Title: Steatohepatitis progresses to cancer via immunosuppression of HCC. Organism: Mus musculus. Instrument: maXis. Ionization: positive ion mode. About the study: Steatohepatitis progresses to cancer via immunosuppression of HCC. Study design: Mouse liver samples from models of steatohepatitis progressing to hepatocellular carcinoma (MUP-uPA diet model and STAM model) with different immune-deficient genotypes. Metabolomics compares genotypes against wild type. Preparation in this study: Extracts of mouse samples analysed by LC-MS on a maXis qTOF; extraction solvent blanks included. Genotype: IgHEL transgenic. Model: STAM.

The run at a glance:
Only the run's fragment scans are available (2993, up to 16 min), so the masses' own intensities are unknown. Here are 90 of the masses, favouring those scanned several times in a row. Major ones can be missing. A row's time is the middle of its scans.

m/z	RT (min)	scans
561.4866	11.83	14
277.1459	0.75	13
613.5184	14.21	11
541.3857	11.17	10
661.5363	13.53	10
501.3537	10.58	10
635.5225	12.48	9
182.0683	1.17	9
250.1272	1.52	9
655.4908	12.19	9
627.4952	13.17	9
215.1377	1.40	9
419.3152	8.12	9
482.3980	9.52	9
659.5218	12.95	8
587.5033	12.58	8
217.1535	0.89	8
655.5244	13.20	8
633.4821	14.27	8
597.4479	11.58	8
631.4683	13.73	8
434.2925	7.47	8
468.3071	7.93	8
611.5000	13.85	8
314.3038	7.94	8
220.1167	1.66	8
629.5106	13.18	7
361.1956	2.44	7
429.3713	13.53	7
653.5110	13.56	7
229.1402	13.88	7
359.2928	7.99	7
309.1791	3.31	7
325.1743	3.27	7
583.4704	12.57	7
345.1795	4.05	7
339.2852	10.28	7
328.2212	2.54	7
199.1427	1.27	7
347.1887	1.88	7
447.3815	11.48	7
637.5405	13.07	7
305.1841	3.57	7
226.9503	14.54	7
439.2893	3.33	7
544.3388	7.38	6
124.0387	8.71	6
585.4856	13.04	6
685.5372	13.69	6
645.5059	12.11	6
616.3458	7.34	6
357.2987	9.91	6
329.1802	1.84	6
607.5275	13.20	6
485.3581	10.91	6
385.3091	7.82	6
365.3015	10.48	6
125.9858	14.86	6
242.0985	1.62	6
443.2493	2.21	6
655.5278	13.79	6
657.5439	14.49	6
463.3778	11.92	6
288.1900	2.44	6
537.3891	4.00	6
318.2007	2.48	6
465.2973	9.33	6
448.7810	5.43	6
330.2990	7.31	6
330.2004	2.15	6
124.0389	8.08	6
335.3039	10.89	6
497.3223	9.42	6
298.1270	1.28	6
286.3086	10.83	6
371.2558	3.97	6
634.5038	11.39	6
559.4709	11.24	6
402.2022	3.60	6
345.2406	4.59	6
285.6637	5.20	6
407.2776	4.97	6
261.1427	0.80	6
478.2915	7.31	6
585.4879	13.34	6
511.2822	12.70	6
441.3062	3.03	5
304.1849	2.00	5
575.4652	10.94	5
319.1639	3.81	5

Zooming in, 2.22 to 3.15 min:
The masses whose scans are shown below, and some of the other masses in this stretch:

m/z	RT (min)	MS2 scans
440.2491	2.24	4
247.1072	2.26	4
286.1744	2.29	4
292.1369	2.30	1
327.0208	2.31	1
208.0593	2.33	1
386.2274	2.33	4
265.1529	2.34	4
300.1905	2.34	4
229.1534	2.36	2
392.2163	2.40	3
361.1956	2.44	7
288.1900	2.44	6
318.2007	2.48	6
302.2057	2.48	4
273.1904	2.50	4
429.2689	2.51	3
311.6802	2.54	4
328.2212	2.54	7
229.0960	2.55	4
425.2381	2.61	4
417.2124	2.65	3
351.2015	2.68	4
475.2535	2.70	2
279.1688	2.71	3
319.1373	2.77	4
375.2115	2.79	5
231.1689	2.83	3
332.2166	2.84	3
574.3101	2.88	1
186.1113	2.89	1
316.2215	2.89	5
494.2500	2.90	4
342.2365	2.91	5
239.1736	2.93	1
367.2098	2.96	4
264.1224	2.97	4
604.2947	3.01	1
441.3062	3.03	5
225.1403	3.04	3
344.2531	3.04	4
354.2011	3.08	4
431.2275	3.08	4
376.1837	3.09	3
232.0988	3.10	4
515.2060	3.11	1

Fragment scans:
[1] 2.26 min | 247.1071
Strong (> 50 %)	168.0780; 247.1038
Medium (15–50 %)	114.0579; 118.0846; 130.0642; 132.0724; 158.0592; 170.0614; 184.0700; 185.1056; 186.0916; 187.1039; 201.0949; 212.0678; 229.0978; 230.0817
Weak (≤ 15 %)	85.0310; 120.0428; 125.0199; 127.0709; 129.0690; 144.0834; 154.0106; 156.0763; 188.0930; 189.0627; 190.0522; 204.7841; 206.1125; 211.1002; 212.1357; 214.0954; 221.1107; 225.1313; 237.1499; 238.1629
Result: Precursor loses NH3 to 230.0817. Fragments with one fitting formula: 129.0690 C10H9+.

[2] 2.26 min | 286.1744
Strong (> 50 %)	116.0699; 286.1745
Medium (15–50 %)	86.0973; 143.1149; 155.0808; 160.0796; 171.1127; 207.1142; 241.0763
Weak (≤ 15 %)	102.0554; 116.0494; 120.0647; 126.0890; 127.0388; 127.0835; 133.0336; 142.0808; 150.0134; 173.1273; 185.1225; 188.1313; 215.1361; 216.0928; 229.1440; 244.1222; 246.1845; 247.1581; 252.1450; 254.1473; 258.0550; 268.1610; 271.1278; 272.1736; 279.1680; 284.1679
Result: C13H24N3O4+; most likely C13H23N3O4 as [M+H]+. No structure assigned. (p = 0.82). Likely class: Carboxylic acids and derivatives.
Structure candidates for C13H23N3O4 [M+H]+, most likely first:
CC(C)CC(N)C(=O)NCC(=O)N1CCCC1C(=O)O: 0.15
Ile-Gly-Pro, CCC(C)C(N)C(=O)NCC(=O)N1CCCC1C(=O)O: 0.15
Gly-Leu-Pro, CC(C)CC(NC(=O)CN)C(=O)N1CCCC1C(=O)O: 0.07
Gly-Ile-Pro, CCC(C)C(NC(=O)CN)C(=O)N1CCCC1C(=O)O: 0.06
Val-Ala-Pro, CC(NC(=O)C(N)C(C)C)C(=O)N1CCCC1C(=O)O: 0.06
not listed: 0.51
Peak formulas, by exact mass:
86.0973 = C5H12N+
102.0554 = C4H8NO2+
116.0494 = C8H6N+
116.0699 = C5H10NO2+
120.0647 = C4H10NO3+
127.0388 = C6H7O3+
155.0808 = C7H11N2O2+
171.1127 = C8H15N2O2+
173.1273 = C8H17N2O2+
229.1440 = C12H21O4+ (CH3N3 lost)
254.1473 = C12H20N3O3+ (CH4O lost)
286.1745 = C13H24N3O4+ precursor

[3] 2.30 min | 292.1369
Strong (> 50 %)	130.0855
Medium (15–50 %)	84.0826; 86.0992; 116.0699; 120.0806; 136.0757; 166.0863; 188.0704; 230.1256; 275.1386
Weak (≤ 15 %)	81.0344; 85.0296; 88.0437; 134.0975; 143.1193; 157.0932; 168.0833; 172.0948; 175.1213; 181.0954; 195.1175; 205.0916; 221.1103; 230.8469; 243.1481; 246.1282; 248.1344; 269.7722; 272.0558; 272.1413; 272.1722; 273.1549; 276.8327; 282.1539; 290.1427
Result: Ranked ion formulas (unconfirmed): C12H22NO7+, score 0.59; C16H22NO2S+, score 0.10. Top candidate: [M+H]+ of C12H21NO7. Assuming C12H22NO7+: peaks explained: 188.0704 C11H10NO2+, 172.0948 C8H14NO3+, 166.0863 C9H12NO2+, 136.0757 C8H10NO+, 130.0855 C6H12NO2+, 120.0806 C8H10N+, 116.0699 C5H10NO2+, 81.0344 C5H5O+. Precursor loses C6H10O5 to 130.0855.

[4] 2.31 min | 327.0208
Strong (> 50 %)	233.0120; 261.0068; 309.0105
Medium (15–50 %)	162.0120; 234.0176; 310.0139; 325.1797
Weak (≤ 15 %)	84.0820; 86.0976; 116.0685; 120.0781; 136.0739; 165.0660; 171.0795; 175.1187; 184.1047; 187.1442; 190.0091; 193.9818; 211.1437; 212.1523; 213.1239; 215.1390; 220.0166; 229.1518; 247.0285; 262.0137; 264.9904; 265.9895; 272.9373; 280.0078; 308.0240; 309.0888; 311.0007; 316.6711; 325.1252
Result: Ranked ion formulas (unconfirmed): C12H12N2O5PS+, score 0.12. Precursor loses H2O to 309.0105.

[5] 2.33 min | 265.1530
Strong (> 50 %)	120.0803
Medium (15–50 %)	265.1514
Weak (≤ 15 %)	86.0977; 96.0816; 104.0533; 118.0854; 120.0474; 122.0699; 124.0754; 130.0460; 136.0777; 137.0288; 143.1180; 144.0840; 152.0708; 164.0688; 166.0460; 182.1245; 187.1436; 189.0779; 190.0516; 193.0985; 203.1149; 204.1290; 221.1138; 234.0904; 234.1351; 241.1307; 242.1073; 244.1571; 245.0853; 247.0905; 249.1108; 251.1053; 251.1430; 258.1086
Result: C14H21N2O3+; most likely C14H20N2O3 as [M+H]+. No structure assigned. (p = 0.92). Likely class: Carboxylic acids and derivatives.
Structure candidates for C14H20N2O3 [M+H]+, most likely first:
Phenylalanylvaline, CC(C)C(NC(=O)C(N)Cc1ccccc1)C(=O)O: 0.18
not listed: 0.82
Peak formulas, by exact mass:
96.0816 = C6H10N+
118.0854 = C5H12NO2+
120.0803 = C8H10N+
124.0754 = C7H10NO+
152.0708 = C8H10NO2+
265.1514 = C14H21N2O3+ precursor

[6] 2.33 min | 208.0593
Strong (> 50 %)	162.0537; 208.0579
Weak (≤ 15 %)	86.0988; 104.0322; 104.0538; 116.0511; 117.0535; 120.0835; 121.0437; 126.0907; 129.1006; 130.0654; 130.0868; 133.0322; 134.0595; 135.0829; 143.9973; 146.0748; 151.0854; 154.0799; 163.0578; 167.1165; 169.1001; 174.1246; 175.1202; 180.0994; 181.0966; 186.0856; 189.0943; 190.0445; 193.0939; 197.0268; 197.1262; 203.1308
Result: C10H10NO4+; most likely C10H9NO4 as [M+H]+. No structure assigned. (p = 0.81).
Peak formulas, by exact mass:
130.0654 = C9H8N+ (CH2O4 lost)
162.0537 = C9H8NO2+ (CH2O2 lost)
208.0579 = C10H10NO4+ precursor

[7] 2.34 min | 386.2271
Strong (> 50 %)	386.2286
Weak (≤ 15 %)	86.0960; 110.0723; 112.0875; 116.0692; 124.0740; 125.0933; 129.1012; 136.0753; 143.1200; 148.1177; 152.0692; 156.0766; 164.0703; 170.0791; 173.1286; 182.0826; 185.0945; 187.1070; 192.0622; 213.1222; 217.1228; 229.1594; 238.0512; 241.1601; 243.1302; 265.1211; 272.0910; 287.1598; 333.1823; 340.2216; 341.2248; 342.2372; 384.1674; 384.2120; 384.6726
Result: Best ion formula, uncertain: C18H32N3O6+. This scan alone may not settle the call. (p = 0.62).
Peak formulas, by exact mass:
86.0960 = C5H12N+
116.0692 = C5H10NO2+
124.0740 = C7H10NO+
129.1012 = C6H13N2O+
136.0753 = C8H10NO+
152.0692 = C8H10NO2+
156.0766 = C6H10N3O2+
164.0703 = C9H10NO2+
170.0791 = C8H12NO3+
173.1286 = C8H17N2O2+
185.0945 = C13H13O+
187.1070 = C8H15N2O3+
213.1222 = C10H17N2O3+
229.1594 = C16H21O+
287.1598 = C13H23N2O5+ (C5H9NO lost)
333.1823 = C18H25N2O4+ (2 H2O + NH3 lost)
340.2216 = C17H30N3O4+ (CH2O2 lost)
342.2372 = C17H32N3O4+ (CO2 lost)
386.2286 = C18H32N3O6+ precursor

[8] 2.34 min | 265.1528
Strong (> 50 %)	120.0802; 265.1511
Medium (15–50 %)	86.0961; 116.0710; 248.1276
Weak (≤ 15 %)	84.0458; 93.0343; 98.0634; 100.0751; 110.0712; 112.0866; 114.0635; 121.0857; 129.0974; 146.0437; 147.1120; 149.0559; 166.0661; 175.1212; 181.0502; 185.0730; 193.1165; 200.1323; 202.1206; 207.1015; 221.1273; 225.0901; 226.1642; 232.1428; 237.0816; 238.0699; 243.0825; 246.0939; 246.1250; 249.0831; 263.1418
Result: C14H21N2O3+; most likely C14H20N2O3 as [M+H]+. No structure assigned. (p = 0.93). Likely class: Carboxylic acids and derivatives.
Peak formulas, by exact mass:
86.0961 = C5H12N+
93.0343 = C6H5O+
100.0751 = C5H10NO+
116.0710 = C5H10NO2+
120.0802 = C8H10N+
147.1120 = C6H15N2O2+
175.1212 = C11H15N2+ (C3H6O3 lost)
202.1206 = C13H16NO+ (CH5NO2 lost)
207.1015 = C12H15O3+ (C2H6N2 lost)
221.1273 = C12H17N2O2+ (C2H4O lost)
248.1276 = C14H18NO3+ (NH3 lost)
265.1511 = C14H21N2O3+ precursor

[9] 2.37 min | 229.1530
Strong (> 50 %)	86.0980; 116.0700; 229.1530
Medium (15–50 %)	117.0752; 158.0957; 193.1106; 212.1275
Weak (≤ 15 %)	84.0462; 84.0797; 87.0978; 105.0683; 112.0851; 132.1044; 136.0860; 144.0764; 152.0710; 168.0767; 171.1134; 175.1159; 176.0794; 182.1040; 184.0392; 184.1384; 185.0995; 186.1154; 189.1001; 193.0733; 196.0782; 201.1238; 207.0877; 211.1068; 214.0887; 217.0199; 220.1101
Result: C11H21N2O3+; most likely C11H20N2O3 as [M+H]+. No structure assigned.

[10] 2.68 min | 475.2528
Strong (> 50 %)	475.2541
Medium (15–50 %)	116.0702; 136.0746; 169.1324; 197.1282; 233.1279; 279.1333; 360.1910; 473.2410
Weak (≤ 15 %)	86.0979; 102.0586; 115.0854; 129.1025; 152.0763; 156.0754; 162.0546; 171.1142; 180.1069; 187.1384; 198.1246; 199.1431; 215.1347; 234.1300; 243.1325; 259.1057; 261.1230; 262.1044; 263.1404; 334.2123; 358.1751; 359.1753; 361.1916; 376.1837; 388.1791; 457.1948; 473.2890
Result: C24H35N4O6+; most likely C24H34N4O6 as [M+H]+. No structure assigned. (p = 0.94).
Structure candidates for C24H34N4O6 [M+H]+, most likely first:
CC(C)C(N)C(=O)N1CCCC1C(=O)NC(Cc1ccc(O)cc1)C(=O)N1CCCC1C(=O)O (in silico): 0.11
not listed: 0.89
Peak formulas, by exact mass:
115.0854 = C5H11N2O+
116.0702 = C5H10NO2+
129.1025 = C6H13N2O+
136.0746 = C8H10NO+
156.0754 = C6H10N3O2+
162.0546 = C9H8NO2+
169.1324 = C9H17N2O+
197.1282 = C10H17N2O2+
199.1431 = C10H19N2O2+
233.1279 = C13H17N2O2+
243.1325 = C11H19N2O4+
259.1057 = C14H15N2O3+
261.1230 = C14H17N2O3+
279.1333 = C14H19N2O4+
358.1751 = C19H24N3O4+
359.1753 = C23H23N2O2+
360.1910 = C19H26N3O4+
376.1837 = C19H26N3O5+ (C5H9NO lost)
475.2541 = C24H35N4O6+ precursor

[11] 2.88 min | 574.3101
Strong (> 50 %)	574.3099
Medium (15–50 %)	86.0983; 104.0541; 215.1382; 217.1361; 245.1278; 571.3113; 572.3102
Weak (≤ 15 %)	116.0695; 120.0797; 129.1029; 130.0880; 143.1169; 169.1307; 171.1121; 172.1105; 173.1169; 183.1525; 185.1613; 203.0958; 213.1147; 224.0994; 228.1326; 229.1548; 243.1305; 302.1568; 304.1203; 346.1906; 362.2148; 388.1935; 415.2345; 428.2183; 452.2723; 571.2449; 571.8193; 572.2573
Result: Fragments with one fitting formula: 129.1029 C6H13N2O+, 116.0695 C5H10NO2+.

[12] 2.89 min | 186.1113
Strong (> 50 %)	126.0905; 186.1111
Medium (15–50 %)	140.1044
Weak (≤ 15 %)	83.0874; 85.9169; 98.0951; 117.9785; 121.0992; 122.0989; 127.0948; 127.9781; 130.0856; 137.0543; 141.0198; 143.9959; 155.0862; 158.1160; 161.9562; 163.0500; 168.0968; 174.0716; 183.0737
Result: C9H16NO3+; most likely C9H15NO3 as [M+H]+. No structure assigned. (p = 0.93).
Peak formulas, by exact mass:
98.0951 = C6H12N+ (C3H4O3 lost)
126.0905 = C7H12NO+ (C2H4O2 lost)
130.0856 = C6H12NO2+ (C3H4O lost)
158.1160 = C8H16NO2+ (CO lost)
186.1111 = C9H16NO3+ precursor

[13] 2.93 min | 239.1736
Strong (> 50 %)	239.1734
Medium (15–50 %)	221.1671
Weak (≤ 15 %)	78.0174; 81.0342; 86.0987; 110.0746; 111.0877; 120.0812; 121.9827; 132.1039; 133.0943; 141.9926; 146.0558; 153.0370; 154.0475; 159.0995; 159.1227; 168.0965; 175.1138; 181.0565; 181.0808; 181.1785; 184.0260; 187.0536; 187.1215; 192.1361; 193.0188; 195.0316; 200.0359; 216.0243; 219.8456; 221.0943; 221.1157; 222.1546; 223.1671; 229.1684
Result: No annotation.

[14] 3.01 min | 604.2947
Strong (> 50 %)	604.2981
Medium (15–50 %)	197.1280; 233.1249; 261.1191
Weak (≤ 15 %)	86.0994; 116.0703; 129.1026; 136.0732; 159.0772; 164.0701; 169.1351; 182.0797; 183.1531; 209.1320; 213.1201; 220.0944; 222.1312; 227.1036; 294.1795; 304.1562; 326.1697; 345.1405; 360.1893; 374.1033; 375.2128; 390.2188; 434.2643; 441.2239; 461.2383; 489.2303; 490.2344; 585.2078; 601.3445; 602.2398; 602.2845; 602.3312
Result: C29H42N5O9+; most likely C29H41N5O9 as [M+H]+. No structure assigned. (p = 0.75).
Structure candidates for C29H41N5O9 [M+H]+, most likely first:
beta-casochemotide-1, CC(C)C(NC(=O)C1CCCN1C(=O)C(N)Cc1ccc(O)cc1)C(=O)NC(CCC(=O)O)C(=O)N1CCCC1C(=O)O: 0.38
not listed: 0.62
Peak formulas, by exact mass:
116.0703 = C5H10NO2+
129.1026 = C6H13N2O+
164.0701 = C9H10NO2+
182.0797 = C9H12NO3+
197.1280 = C10H17N2O2+
209.1320 = C16H17+
213.1201 = C5H17N4O5+
261.1191 = C9H17N4O5+
294.1795 = C15H24N3O3+
326.1697 = C15H24N3O5+
489.2303 = C24H33N4O7+
490.2344 = C28H32N3O5+
604.2981 = C29H42N5O9+ precursor

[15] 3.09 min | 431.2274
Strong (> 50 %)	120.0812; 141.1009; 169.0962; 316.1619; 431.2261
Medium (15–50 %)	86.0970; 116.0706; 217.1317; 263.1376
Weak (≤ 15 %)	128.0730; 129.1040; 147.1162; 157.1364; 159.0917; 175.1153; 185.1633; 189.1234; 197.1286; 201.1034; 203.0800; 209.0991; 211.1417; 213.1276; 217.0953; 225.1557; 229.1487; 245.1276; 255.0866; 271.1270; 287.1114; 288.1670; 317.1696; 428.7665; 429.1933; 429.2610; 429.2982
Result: C22H31N4O5+; most likely C22H30N4O5 as [M+H]+. No structure assigned. (p = 0.91). Likely class: Polypeptides.
Structure candidates for C22H30N4O5 [M+H]+, most likely first:
CC(N)C(=O)N1CCCC1C(=O)NC(Cc1ccccc1)C(=O)N1CCCC1C(=O)O (in silico): 0.22
not listed: 0.78
Peak formulas, by exact mass:
86.0970 = C5H12N+
116.0706 = C5H10NO2+
120.0812 = C8H10N+
141.1009 = C7H13N2O+
147.1162 = C11H15+
159.0917 = C10H11N2+
169.0962 = C8H13N2O2+
185.1633 = C10H21N2O+
189.1234 = C8H17N2O3+
197.1286 = C10H17N2O2+
203.0800 = C11H11N2O2+
211.1417 = C11H19N2O2+
213.1276 = C15H17O+
217.0953 = C12H13N2O2+
217.1317 = C13H17N2O+
225.1557 = C7H21N4O4+
245.1276 = C14H17N2O2+
255.0866 = C13H11N4O2+
263.1376 = C14H19N2O3+
271.1270 = C12H19N2O5+
287.1114 = C14H15N4O3+
316.1619 = C17H22N3O3+
431.2261 = C22H31N4O5+ precursor

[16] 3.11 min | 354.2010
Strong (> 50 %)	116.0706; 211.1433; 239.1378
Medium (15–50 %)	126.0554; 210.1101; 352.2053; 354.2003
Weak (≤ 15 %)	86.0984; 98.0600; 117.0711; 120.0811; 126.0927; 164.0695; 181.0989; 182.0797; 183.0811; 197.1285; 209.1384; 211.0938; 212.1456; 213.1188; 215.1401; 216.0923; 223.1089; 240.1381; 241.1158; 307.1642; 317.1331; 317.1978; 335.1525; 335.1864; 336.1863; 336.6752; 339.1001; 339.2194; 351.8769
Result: C17H28N3O5+; most likely C17H27N3O5 as [M+H]+. No structure assigned. (p = 0.93). Likely class: Carboxylic acids and derivatives.
Structure candidates for C17H27N3O5 [M+H]+, most likely first:
CCC(C)C(NC(=O)C1CCCN1C=O)C(=O)N1CCCC1C(=O)O (in silico): 0.12
CC(C)CC(NC(=O)C1CCCN1C=O)C(=O)N1CCCC1C(=O)O (in silico): 0.06
not listed: 0.82
Peak formulas, by exact mass:
98.0600 = C5H8NO+
116.0706 = C5H10NO2+
120.0811 = C8H10N+
126.0554 = C6H8NO2+
164.0695 = C9H10NO2+
181.0989 = C14H13+
182.0797 = C9H12NO3+
183.0811 = C13H11O+
197.1285 = C10H17N2O2+
209.1384 = C9H21O5+
210.1101 = C11H16NO3+
211.1433 = C11H19N2O2+
239.1378 = C12H19N2O3+
240.1381 = C16H18NO+
241.1158 = C11H17N2O4+
307.1642 = C16H23N2O4+ (CH5NO lost)
354.2003 = C17H28N3O5+ precursor

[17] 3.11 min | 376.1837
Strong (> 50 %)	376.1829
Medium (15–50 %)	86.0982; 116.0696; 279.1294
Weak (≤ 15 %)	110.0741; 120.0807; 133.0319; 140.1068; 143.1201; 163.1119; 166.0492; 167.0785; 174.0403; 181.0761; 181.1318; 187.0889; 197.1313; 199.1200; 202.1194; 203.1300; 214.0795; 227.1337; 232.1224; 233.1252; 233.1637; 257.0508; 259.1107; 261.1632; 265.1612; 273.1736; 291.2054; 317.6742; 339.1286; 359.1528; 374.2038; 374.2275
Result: Appears at about the same time as scan 16, and together they fit one molecule, C17H27N3O5, as [M+H]+ there and [M+Na]+ here. That would make the ion C17H27N3NaO5+.
Peak formulas, by exact mass:
116.0696 = C5H10NO2+
120.0807 = C8H10N+
140.1068 = C8H14NO+
163.1119 = C11H15O+
166.0492 = C8H8NO3+
167.0785 = C6H12N2NaO2+
174.0403 = C6H8NO5+
181.0761 = C12H9N2+
197.1313 = C15H17+
199.1200 = C11H16N2Na+
214.0795 = C6H13N3NaO4+
233.1252 = C11H18N2NaO2+
233.1637 = C14H21N2O+
279.1294 = C12H20N2NaO4+ (C5H7NO lost)
376.1829 = C17H27N3NaO5+ precursor

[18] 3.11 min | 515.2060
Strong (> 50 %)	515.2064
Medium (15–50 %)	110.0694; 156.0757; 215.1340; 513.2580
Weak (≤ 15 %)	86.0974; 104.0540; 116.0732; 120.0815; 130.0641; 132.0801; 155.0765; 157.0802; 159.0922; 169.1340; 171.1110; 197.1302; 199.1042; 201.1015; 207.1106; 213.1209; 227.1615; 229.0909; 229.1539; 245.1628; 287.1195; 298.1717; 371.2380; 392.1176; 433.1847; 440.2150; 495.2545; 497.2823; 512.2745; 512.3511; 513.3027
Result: Fragments with one fitting formula: 169.1340 C9H17N2O+, 132.0801 C9H10N+, 120.0815 C8H10N+, 86.0974 C5H12N+. Often a marker: 120.0815 (phenylalanine immonium), 86.0974 (leucine or isoleucine immonium); isomers are possible.

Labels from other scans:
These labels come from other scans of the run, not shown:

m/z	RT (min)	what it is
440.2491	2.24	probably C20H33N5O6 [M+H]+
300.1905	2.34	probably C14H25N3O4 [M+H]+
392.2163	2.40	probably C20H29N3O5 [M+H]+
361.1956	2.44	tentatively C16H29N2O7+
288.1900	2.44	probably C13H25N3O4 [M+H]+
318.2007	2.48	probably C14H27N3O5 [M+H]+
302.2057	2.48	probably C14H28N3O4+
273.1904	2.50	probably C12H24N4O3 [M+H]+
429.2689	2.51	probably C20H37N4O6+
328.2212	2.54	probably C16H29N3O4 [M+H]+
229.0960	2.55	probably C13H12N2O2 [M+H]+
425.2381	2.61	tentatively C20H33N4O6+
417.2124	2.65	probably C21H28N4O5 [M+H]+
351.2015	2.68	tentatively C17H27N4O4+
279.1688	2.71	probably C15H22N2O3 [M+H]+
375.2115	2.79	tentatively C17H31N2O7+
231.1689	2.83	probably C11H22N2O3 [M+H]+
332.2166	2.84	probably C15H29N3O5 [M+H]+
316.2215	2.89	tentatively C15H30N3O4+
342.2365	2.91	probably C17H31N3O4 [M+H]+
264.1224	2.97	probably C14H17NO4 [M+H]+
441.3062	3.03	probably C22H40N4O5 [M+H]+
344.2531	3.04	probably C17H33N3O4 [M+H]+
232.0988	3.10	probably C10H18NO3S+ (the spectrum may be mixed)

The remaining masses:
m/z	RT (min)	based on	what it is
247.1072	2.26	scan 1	unknown
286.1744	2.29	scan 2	probably C13H23N3O4 [M+H]+
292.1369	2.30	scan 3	unknown
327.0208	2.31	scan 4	unknown
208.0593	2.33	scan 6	probably C10H9NO4 [M+H]+
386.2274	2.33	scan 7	tentatively C18H32N3O6+
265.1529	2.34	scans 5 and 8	probably C14H20N2O3 [M+H]+
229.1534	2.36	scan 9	probably C11H20N2O3 [M+H]+
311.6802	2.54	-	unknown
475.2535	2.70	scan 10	probably C24H34N4O6 [M+H]+
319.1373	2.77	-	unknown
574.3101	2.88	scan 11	unknown
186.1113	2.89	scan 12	probably C9H15NO3 [M+H]+
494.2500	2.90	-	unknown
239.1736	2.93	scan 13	unknown
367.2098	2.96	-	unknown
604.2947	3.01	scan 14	probably C29H41N5O9 [M+H]+
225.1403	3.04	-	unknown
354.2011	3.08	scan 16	probably C17H27N3O5 [M+H]+
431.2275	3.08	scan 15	probably C22H30N4O5 [M+H]+
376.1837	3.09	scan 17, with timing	probably [M+Na]+ of the molecule that gives 354.2011 (C17H27N3O5)
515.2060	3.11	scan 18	unknown

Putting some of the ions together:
- At 3.08 min, 2 masses probably come from one molecule, C17H27N3O5: 354.2011 [M+H]+ and 376.1837 [M+Na]+.